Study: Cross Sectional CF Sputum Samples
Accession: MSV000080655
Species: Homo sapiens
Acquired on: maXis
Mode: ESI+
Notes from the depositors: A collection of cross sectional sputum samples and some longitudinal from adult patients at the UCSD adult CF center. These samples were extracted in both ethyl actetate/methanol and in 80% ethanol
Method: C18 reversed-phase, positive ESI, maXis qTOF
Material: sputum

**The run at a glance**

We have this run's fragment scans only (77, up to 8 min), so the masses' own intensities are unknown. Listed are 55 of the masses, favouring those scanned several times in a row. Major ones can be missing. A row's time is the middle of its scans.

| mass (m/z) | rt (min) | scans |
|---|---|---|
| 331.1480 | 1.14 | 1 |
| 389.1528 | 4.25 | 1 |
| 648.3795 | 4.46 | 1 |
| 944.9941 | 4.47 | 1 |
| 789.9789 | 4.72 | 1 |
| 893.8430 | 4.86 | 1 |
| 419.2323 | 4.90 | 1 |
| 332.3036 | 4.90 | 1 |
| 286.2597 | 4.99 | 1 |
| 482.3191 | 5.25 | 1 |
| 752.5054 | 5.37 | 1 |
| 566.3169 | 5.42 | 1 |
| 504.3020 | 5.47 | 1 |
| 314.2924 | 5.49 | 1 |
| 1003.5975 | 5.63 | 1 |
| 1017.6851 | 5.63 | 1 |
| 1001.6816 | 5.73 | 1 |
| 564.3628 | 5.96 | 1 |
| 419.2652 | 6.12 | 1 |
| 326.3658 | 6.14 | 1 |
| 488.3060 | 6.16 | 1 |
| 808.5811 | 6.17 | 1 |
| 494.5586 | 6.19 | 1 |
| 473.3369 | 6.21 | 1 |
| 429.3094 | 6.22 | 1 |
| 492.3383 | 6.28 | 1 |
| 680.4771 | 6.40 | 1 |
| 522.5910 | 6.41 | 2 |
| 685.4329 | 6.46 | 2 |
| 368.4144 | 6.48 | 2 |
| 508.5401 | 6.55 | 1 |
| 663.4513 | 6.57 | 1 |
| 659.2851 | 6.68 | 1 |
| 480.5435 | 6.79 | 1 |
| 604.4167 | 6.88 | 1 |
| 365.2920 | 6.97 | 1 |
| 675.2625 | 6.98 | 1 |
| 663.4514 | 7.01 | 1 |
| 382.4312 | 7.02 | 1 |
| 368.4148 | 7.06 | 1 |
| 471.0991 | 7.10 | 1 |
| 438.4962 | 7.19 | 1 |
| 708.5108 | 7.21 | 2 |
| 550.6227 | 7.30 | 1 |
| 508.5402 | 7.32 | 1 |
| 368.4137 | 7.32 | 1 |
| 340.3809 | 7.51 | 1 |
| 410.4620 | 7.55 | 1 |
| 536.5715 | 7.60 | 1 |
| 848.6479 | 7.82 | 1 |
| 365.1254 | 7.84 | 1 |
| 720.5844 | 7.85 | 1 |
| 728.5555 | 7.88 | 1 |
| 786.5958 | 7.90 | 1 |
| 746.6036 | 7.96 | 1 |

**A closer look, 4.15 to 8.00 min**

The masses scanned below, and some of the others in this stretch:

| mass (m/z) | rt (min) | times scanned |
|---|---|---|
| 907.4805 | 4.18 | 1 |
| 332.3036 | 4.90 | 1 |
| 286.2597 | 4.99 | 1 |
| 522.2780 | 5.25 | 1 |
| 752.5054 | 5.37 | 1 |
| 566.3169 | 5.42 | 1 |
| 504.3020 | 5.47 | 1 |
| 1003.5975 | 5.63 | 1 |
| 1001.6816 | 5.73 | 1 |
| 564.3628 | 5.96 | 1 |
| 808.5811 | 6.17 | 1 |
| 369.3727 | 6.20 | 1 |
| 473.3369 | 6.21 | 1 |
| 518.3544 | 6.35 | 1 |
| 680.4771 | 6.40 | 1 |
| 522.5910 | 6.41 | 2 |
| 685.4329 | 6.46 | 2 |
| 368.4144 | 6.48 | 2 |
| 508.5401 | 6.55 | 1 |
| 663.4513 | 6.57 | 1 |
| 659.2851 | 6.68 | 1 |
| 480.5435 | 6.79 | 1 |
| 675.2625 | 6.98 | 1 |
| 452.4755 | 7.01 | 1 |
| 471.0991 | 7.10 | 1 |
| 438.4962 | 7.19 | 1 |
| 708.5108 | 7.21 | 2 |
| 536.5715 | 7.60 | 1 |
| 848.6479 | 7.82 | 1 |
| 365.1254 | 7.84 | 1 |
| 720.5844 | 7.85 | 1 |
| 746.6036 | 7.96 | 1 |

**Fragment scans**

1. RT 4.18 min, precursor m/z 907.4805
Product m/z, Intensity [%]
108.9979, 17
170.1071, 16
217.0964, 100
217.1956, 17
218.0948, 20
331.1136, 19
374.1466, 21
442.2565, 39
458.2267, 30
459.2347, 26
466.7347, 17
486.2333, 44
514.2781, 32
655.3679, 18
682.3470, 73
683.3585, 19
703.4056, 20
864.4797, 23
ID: Mass differences fit HNCO to 864.4797.

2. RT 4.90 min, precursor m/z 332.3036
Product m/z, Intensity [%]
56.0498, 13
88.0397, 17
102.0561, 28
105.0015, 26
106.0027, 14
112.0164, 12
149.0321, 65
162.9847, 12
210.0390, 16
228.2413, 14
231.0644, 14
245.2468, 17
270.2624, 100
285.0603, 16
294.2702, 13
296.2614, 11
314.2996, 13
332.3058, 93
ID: Low-mass fragments fit 88.0397 C3H6NO2+, 56.0498 C3H6N+.

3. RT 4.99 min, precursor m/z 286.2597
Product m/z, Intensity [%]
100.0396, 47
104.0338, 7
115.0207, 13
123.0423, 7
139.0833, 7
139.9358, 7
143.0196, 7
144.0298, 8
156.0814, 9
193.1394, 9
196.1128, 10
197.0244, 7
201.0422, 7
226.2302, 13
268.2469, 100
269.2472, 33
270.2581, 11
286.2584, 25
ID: No annotation.

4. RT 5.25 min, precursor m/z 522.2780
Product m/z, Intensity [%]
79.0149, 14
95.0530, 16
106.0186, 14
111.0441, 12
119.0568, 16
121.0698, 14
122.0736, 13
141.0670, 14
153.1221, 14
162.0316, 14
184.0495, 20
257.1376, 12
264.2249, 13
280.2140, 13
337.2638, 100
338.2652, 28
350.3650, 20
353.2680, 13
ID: Tentative composition C24H45NO9P+. A better scan would help confirm this.

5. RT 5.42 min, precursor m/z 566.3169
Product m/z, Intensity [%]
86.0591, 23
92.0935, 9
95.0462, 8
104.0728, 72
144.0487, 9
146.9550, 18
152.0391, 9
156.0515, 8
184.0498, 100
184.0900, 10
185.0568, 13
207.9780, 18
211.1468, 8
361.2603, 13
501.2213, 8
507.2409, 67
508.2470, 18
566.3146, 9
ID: Low-mass fragments fit 86.0591 C4H8NO+.

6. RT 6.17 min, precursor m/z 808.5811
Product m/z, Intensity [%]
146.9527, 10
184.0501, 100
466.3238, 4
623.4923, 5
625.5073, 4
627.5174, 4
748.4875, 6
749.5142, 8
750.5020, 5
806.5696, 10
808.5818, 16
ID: A weak lead: PC O-36:3;O, C44H84NO8P, [M+Na]+. (p = 0.58).
Annotated peaks: 749.5142 = C41H75NaO8P+ | 750.5020 = C40H74NNaO8P+ | 808.5818 = precursor

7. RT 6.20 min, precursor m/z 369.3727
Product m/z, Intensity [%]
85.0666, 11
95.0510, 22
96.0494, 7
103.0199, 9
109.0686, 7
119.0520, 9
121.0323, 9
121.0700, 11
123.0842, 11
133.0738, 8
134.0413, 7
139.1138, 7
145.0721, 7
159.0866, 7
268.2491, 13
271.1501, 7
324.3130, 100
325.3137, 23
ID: Tentative composition C24H49O2+. Some main peaks are unassigned, so the spectrum may be mixed.

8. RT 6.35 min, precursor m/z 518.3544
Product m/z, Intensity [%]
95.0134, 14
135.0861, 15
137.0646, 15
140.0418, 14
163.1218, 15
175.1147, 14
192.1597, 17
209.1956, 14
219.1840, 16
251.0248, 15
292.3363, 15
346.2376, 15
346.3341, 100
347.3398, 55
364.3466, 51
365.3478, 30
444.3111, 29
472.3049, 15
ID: Low-mass fragments fit 95.0134 C5H3O2+.

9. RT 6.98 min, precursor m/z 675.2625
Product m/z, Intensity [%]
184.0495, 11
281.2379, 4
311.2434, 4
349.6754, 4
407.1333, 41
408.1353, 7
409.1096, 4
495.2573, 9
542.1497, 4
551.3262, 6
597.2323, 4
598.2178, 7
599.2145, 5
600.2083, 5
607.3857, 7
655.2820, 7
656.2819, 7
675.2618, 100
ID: Tentative composition C32H44NaO14+. (p = 0.83).
Annotated peaks: 184.0495 = C10H9NaO2+• | 409.1096 = C17H22NaO10+ | 675.2618 = precursor

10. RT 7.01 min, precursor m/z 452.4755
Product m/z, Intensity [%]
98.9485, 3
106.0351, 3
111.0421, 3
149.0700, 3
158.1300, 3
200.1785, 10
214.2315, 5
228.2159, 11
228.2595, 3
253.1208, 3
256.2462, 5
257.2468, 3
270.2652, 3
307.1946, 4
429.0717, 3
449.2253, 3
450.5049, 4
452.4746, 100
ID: Not annotated.

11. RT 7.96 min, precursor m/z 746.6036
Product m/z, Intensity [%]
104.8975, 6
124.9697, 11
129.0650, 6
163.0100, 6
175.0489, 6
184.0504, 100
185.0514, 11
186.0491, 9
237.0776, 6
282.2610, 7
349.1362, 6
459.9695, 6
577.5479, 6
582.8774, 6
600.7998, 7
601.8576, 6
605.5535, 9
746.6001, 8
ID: Tentative composition C42H85NO7P+. (p = 0.59).
Annotated peaks: 605.5535 = C39H73O4+ | 746.6001 = precursor

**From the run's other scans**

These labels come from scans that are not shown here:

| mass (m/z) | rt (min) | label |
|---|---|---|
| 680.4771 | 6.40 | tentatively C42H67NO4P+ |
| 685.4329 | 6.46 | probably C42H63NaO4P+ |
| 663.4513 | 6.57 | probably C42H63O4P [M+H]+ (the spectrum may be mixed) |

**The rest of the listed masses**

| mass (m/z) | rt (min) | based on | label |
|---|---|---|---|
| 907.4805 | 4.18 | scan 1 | not assigned |
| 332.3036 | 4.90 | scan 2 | not assigned |
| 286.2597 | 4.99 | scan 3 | not assigned |
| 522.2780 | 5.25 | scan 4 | tentatively C24H45NO9P+ |
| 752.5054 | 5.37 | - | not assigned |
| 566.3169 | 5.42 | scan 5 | not assigned |
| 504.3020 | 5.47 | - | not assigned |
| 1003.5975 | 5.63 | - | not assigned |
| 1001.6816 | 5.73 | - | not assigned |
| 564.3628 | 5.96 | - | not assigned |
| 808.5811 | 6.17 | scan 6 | tentatively PC O-36:3;O, C44H84NO8P [M+Na]+ |
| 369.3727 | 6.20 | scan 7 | tentatively C24H49O2+ (the spectrum may be mixed) |
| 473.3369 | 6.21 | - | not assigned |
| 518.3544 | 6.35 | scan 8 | not assigned |
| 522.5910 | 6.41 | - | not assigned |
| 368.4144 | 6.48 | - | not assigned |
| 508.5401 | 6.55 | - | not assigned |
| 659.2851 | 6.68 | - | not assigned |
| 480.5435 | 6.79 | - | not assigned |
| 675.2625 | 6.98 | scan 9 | tentatively C32H44NaO14+ |
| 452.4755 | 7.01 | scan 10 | not assigned |
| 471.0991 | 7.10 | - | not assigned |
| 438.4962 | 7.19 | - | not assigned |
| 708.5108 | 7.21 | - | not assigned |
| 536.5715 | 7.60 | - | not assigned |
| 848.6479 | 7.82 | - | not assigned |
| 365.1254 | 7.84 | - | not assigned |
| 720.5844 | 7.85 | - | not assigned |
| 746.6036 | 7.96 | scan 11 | tentatively C42H85NO7P+ |